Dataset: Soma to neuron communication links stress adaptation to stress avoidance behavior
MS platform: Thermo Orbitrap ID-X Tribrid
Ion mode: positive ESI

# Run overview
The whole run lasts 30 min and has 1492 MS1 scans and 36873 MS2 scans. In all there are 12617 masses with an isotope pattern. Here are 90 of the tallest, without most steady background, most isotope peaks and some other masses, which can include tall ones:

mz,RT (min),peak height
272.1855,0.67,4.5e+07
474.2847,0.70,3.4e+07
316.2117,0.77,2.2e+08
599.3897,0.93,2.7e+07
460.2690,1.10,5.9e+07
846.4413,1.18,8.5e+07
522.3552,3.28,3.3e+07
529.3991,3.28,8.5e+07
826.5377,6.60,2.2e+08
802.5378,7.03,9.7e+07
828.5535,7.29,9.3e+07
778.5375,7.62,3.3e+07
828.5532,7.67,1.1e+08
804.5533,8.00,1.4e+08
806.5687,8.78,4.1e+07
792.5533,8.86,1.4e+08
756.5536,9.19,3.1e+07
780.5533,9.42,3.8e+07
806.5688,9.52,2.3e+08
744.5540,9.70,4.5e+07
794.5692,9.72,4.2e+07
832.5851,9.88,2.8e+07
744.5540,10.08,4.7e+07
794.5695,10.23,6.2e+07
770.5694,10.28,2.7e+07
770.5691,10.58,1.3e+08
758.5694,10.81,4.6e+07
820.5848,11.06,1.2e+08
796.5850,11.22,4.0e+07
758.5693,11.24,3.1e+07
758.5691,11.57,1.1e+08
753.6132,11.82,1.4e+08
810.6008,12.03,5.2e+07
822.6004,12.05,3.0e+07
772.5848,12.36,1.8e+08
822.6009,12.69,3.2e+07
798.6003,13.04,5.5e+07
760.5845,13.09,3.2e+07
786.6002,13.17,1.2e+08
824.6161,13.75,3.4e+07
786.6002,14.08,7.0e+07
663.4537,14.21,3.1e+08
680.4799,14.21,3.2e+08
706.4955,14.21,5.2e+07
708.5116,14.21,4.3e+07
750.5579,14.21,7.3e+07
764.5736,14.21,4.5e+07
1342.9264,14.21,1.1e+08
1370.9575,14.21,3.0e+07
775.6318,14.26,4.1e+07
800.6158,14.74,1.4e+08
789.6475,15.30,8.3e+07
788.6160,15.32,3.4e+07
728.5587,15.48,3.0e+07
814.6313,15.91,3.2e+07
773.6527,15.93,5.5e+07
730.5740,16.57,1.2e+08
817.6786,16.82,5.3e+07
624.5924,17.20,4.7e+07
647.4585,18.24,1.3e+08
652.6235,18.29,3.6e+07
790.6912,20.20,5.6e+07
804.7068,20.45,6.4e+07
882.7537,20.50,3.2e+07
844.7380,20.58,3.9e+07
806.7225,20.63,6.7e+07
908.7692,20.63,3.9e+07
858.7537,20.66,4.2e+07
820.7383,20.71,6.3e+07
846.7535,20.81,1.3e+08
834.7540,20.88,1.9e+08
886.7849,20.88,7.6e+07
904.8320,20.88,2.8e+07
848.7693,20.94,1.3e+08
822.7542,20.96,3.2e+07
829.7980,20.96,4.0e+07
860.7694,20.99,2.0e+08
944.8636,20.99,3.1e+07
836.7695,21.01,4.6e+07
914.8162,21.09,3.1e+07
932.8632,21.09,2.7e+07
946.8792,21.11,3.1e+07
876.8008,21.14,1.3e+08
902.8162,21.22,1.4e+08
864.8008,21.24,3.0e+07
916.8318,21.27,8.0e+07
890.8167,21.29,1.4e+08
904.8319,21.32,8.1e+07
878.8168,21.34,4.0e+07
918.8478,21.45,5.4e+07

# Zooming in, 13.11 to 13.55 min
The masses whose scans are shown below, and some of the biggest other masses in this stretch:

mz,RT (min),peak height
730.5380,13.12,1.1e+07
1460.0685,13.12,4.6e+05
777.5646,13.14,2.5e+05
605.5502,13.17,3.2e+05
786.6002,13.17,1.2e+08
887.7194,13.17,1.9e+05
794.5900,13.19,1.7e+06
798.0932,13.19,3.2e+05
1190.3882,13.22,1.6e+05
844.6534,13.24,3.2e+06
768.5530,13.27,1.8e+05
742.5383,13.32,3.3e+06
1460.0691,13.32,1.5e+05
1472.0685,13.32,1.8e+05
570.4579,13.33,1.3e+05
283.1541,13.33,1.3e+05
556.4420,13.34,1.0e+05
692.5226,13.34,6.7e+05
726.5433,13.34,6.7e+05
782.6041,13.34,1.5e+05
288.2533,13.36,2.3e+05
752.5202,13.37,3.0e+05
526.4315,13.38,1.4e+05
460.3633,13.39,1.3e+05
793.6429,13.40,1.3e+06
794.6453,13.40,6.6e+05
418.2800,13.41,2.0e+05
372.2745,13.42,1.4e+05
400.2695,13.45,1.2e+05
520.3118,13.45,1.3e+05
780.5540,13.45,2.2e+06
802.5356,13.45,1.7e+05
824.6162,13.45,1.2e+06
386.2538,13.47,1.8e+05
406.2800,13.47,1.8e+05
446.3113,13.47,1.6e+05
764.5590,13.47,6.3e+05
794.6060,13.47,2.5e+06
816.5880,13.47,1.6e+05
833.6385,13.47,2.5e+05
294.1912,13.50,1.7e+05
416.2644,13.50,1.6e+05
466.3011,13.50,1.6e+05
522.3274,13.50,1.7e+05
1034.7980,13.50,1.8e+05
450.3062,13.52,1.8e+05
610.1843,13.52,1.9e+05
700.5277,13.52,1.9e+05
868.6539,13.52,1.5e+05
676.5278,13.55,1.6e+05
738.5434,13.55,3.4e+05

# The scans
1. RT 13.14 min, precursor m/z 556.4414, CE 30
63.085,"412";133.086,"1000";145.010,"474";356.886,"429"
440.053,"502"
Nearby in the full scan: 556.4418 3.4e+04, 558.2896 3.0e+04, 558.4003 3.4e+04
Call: [M+NH4]+ of C28H58O9; a weak lead is Octaethylene glycol monododecyl ether, CCCCCCCCCCCCOCCOCCOCCOCCOCCOCCOCCOCCO or something close to it. Some main peaks are unassigned, so the spectrum may be mixed.

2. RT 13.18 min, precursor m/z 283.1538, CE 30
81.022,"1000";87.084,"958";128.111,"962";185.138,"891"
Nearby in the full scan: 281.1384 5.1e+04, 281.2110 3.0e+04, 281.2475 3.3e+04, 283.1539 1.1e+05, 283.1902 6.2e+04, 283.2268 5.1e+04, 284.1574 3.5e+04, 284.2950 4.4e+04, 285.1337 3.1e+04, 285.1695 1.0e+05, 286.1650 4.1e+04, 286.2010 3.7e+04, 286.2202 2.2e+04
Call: Tentative composition C15H23O5+. This ion alone may not settle the call. Some main peaks are unassigned, so the spectrum may be mixed. The spectrum may be mixed.

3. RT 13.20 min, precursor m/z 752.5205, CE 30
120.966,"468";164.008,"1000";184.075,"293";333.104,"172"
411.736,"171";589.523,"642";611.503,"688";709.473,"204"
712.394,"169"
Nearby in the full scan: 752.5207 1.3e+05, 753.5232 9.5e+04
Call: Ion formula C40H76NNaO8P+; adduct and structure open. Class: Glycerophospholipids.
Assigned peaks:
  164.008 = C2H8NNaO4P+
  184.075 = C12H10NO+

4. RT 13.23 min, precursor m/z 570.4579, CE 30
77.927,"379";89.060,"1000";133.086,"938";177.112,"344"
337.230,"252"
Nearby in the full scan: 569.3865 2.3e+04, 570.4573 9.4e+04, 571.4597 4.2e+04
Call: Ion C29H64NO9+, likely [M+NH4]+ of C29H60O9; structure open. This scan alone may not settle the call.
Assigned peaks:
  89.060 = C4H9O2+
  133.086 = C6H13O3+
  177.112 = C8H17O4+
Possible structures for C29H60O9 [M+NH4]+ (probability):
  CCCCCCCCCCCCCOCCOCCOCCOCCOCCOCCOCCOCCO: 23%
  CC(C)CCCCCCCCCCOCCOCCOCCOCCOCCOCCOCCOCCO: 3%
  not listed: 74%

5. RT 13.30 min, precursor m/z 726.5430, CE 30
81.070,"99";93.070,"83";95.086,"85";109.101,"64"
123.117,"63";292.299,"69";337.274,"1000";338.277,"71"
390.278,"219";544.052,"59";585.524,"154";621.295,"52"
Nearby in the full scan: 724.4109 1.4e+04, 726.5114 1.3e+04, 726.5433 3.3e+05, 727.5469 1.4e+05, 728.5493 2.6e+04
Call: Ion C41H77NO7P+, likely [M+H]+ of C41H76NO7P; structure open.
Assigned peaks:
  81.070 = C6H9+
  93.070 = C7H9+
  95.086 = C7H11+
  109.101 = C8H13+
  123.117 = C9H15+
  292.299 = C20H38N+
  337.274 = C21H37O3+
  390.278 = C27H36NO+
  585.524 = C39H69O3+

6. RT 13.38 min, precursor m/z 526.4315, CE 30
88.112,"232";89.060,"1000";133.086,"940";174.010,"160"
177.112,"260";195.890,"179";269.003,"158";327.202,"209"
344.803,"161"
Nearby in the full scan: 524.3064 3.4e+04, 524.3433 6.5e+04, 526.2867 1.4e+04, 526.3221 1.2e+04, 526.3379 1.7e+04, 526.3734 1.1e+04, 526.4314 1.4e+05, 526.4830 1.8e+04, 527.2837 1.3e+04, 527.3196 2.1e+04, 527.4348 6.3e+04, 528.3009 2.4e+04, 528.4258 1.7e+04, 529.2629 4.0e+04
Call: Ion formula C27H60NO8+; adduct and structure open.

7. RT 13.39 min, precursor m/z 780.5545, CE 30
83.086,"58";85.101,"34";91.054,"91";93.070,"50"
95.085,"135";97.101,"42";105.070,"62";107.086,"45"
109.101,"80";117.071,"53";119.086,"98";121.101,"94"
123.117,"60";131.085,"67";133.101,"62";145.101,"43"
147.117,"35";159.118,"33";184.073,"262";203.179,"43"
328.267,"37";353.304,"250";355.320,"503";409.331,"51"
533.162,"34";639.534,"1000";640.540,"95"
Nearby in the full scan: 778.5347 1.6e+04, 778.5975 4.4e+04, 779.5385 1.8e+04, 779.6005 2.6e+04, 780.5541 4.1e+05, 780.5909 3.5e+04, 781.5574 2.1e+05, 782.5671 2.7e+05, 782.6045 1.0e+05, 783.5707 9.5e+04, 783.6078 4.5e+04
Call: Ion formula C44H79NO8P+; adduct and structure open.
Assigned peaks:
  83.086 = C6H11+
  91.054 = C7H7+
  93.070 = C7H9+
  95.085 = C7H11+
  97.101 = C7H13+
  105.070 = C8H9+
  107.086 = C8H11+
  109.101 = C8H13+
  117.071 = C9H9+
  119.086 = C9H11+
  121.101 = C9H13+
  123.117 = C9H15+
  131.085 = C10H11+
  133.101 = C10H13+
  145.101 = C11H13+
  184.073 = C5H15NO4P+
  203.179 = C15H23+
  353.304 = C22H41O3+
  355.320 = C22H43O3+
  409.331 = C25H45O4+
  639.534 = C42H71O4+
  640.540 = C38H75NO4P+

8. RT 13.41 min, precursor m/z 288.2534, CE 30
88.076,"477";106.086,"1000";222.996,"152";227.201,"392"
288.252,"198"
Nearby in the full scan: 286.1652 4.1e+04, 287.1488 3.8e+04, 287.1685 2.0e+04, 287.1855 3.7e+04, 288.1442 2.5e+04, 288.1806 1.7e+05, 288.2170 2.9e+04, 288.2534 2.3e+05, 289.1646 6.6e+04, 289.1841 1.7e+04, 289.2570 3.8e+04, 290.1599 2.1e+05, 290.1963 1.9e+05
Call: Lauryl diethanolamide, CCCCCCCCCCCC(=O)N(CCO)CCO or a close isomer (C16H33NO3, [M+H]+). Class: Fatty Acyls.
Assigned peaks:
  88.076 = C4H10NO+
  106.086 = C4H12NO2+
  288.252 = C16H34NO3+ (precursor)
Possible structures for C16H33NO3 [M+H]+ (probability):
  Lauryl diethanolamide, CCCCCCCCCCCC(=O)N(CCO)CCO: 16%
  not listed: 84%

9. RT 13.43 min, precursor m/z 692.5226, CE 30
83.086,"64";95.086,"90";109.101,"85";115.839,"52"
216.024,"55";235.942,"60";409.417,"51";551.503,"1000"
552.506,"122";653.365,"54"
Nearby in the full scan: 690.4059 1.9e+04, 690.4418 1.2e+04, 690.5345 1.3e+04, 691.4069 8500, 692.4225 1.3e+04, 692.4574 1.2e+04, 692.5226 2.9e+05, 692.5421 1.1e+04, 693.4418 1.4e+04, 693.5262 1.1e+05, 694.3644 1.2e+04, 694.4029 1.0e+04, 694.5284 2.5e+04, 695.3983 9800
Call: PE 32:0, C37H74NO8P, [M+H]+; phosphatidylethanolamine by its class-specific fragments. Sum composition; the individual chains are not resolved.
Assigned peaks:
  83.086 = C6H11+
  95.086 = C7H11+
  109.101 = C8H13+
  551.503 = C35H67O4+

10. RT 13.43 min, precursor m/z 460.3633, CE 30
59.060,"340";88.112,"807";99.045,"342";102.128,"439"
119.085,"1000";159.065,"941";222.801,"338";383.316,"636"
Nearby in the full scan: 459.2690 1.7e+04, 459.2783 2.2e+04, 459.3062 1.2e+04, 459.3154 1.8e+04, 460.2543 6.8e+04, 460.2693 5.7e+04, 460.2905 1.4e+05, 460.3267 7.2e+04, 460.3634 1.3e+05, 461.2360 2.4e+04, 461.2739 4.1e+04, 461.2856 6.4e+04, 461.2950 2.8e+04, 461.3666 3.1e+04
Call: Ion formula C25H50NO6+; adduct and structure open.
Assigned peaks:
  99.045 = C5H7O2+
  119.085 = C9H11+
  159.065 = C7H11O4+
  383.316 = C23H43O4+

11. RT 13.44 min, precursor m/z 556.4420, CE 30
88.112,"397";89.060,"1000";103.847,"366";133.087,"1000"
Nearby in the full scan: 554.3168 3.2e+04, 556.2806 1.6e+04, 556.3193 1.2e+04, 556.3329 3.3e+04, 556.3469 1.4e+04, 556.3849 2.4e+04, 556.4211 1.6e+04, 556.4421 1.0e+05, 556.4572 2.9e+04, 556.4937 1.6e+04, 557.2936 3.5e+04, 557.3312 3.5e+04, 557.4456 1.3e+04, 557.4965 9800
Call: Ion formula C28H62NO9+; adduct and structure open. Class: Organooxygen compounds.
Assigned peaks:
  89.060 = C4H9O2+

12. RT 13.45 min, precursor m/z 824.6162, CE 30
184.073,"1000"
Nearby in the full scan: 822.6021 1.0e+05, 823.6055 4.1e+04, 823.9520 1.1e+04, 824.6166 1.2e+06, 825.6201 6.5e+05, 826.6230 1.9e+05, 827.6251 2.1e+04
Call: Ion C47H87NO8P+, likely [M+H]+ of C47H86NO8P; structure open. Class: Glycerophospholipids.
Assigned peaks:
  184.073 = C5H15NO4P+

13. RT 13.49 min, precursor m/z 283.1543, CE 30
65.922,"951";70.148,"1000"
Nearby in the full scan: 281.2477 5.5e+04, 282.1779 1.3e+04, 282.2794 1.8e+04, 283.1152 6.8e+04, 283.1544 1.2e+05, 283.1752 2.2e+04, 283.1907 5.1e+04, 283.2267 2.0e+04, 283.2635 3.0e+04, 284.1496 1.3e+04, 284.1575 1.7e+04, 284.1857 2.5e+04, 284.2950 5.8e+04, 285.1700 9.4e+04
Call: Tentative composition C15H23O5+. This scan alone may not settle the call. Some main peaks are unassigned, so the spectrum may be mixed. The spectrum may be mixed.

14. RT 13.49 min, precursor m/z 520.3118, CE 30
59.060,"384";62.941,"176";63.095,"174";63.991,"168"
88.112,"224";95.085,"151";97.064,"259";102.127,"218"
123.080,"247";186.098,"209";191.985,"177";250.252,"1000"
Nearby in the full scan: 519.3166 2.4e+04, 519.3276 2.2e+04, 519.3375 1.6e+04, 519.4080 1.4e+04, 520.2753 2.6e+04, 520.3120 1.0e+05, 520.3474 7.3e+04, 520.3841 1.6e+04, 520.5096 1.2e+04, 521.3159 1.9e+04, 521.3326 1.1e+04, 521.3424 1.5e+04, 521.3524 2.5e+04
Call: Fragments with one fitting formula: 123.080 C8H11O+, 95.085 C7H11+, 88.112 C5H14N+, 59.060 C2H7N2+. The spectrum may be mixed.

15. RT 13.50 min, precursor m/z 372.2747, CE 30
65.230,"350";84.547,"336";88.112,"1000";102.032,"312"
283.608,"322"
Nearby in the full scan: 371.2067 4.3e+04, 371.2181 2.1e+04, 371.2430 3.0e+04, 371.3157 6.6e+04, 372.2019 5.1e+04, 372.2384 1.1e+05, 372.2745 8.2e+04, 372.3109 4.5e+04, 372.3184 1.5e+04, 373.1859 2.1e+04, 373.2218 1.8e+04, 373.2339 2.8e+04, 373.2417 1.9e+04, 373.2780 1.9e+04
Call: Tentative composition C20H38NO5+. This scan alone may not settle the call. The spectrum may be mixed.

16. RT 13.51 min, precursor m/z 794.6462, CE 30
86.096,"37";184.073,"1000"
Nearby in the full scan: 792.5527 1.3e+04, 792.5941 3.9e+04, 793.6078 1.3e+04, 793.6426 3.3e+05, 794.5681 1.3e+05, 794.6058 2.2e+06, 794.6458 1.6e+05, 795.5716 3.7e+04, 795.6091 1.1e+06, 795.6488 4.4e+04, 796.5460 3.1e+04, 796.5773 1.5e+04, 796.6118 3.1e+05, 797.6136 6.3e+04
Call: Likely the lipid PC 35:0 (C43H86NO8P, [M+NH4]+). What was isolated is the M+1 isotope of that ion. The spectrum may be mixed.

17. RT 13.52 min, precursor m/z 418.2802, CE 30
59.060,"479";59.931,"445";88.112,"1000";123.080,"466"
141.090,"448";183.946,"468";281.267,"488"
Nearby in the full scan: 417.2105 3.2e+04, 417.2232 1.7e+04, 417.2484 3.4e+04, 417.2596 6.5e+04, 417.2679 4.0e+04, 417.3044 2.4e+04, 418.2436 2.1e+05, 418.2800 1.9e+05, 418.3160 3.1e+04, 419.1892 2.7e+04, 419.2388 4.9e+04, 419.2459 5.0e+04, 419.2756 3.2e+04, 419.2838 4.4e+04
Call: Tentative composition C21H40NO7+. This scan alone may not settle the call. The spectrum may be mixed.
Assigned peaks:
  88.112 = C5H14N+
  123.080 = C8H11O+
  141.090 = C8H13O2+

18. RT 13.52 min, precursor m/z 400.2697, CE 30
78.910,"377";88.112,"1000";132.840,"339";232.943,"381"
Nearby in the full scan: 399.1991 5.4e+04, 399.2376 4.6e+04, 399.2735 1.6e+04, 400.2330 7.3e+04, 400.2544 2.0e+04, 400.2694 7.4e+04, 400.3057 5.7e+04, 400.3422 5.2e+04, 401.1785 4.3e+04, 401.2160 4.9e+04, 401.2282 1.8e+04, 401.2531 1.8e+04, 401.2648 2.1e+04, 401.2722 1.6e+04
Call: Tentative composition C21H38NO6+. This scan alone may not settle the call. Some main peaks are unassigned, so the spectrum may be mixed. The spectrum may be mixed.

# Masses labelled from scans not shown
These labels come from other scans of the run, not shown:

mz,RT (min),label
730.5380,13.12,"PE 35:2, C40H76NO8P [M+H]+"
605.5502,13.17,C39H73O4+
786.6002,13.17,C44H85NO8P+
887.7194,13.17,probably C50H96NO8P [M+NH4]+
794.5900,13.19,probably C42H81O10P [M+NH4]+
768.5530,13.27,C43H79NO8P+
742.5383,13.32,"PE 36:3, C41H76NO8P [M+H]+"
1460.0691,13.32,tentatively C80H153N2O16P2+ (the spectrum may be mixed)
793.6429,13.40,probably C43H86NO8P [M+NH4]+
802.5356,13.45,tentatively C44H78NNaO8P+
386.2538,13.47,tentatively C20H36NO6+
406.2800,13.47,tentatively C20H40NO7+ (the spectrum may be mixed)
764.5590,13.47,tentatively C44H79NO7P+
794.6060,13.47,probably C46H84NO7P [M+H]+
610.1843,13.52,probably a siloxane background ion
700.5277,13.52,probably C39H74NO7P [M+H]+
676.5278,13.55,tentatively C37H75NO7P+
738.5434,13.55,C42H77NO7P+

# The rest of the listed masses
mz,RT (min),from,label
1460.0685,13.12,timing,probably [2M+H]+ of the molecule that gives 730.5380 (PE 35:2)
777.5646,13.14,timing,probably [M+H]+ of the molecule that gives 794.5900 (C42H81O10P)
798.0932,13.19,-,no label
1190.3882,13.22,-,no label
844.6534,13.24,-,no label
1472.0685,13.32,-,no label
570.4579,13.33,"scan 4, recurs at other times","probably C29H60O9 [M+NH4]+ (perhaps background, or a peak's tail)"
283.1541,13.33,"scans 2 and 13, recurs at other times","tentatively C15H23O5+ (the spectrum may be mixed) (perhaps background, or a peak's tail)"
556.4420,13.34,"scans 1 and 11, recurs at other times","tentatively Octaethylene glycol monododecyl ether or an isomer, C28H58O9 [M+NH4]+ (the spectrum may be mixed), usually a lab contaminant (perhaps background, or a peak's tail)"
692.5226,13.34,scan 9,"PE 32:0, C37H74NO8P [M+H]+"
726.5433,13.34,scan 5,probably C41H76NO7P [M+H]+
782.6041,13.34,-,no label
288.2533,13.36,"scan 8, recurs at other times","Lauryl diethanolamide or an isomer, C16H33NO3 [M+H]+, usually a lab contaminant (perhaps background, or a peak's tail)"
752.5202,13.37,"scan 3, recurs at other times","C40H76NNaO8P+ (perhaps background, or a peak's tail)"
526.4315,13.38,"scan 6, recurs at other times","C27H60NO8+ (perhaps background, or a peak's tail)"
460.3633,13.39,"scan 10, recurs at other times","C25H50NO6+ (perhaps background, or a peak's tail)"
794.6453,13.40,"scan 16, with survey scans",probably an isotope peak of 793.6429
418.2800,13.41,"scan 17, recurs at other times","tentatively C21H40NO7+ (the spectrum may be mixed) (perhaps background, or a peak's tail)"
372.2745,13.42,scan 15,tentatively C20H38NO5+ (the spectrum may be mixed)
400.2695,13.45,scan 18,tentatively C21H38NO6+ (the spectrum may be mixed)
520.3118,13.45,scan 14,no label
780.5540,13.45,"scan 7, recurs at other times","C44H79NO8P+ (perhaps background, or a peak's tail)"
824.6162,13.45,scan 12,probably C47H86NO8P [M+H]+
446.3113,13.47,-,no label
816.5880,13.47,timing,probably [M+Na]+ of the molecule that gives 794.6060 (C46H84NO7P)
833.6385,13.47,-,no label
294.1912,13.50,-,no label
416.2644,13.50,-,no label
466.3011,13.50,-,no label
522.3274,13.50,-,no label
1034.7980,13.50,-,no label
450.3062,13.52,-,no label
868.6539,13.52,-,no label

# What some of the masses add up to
- At 13.12 min, 2 masses probably come from one molecule, PE 35:2 (C40H76NO8P): 730.5380 [M+H]+ and 1460.0685 [2M+H]+.
- At 13.19 min, 2 masses probably come from one molecule, C42H81O10P: 794.5900 [M+NH4]+ and 777.5646 [M+H]+.
- At 13.47 min, 2 masses probably come from one molecule, C46H84NO7P: 794.6060 [M+H]+ and 816.5880 [M+Na]+.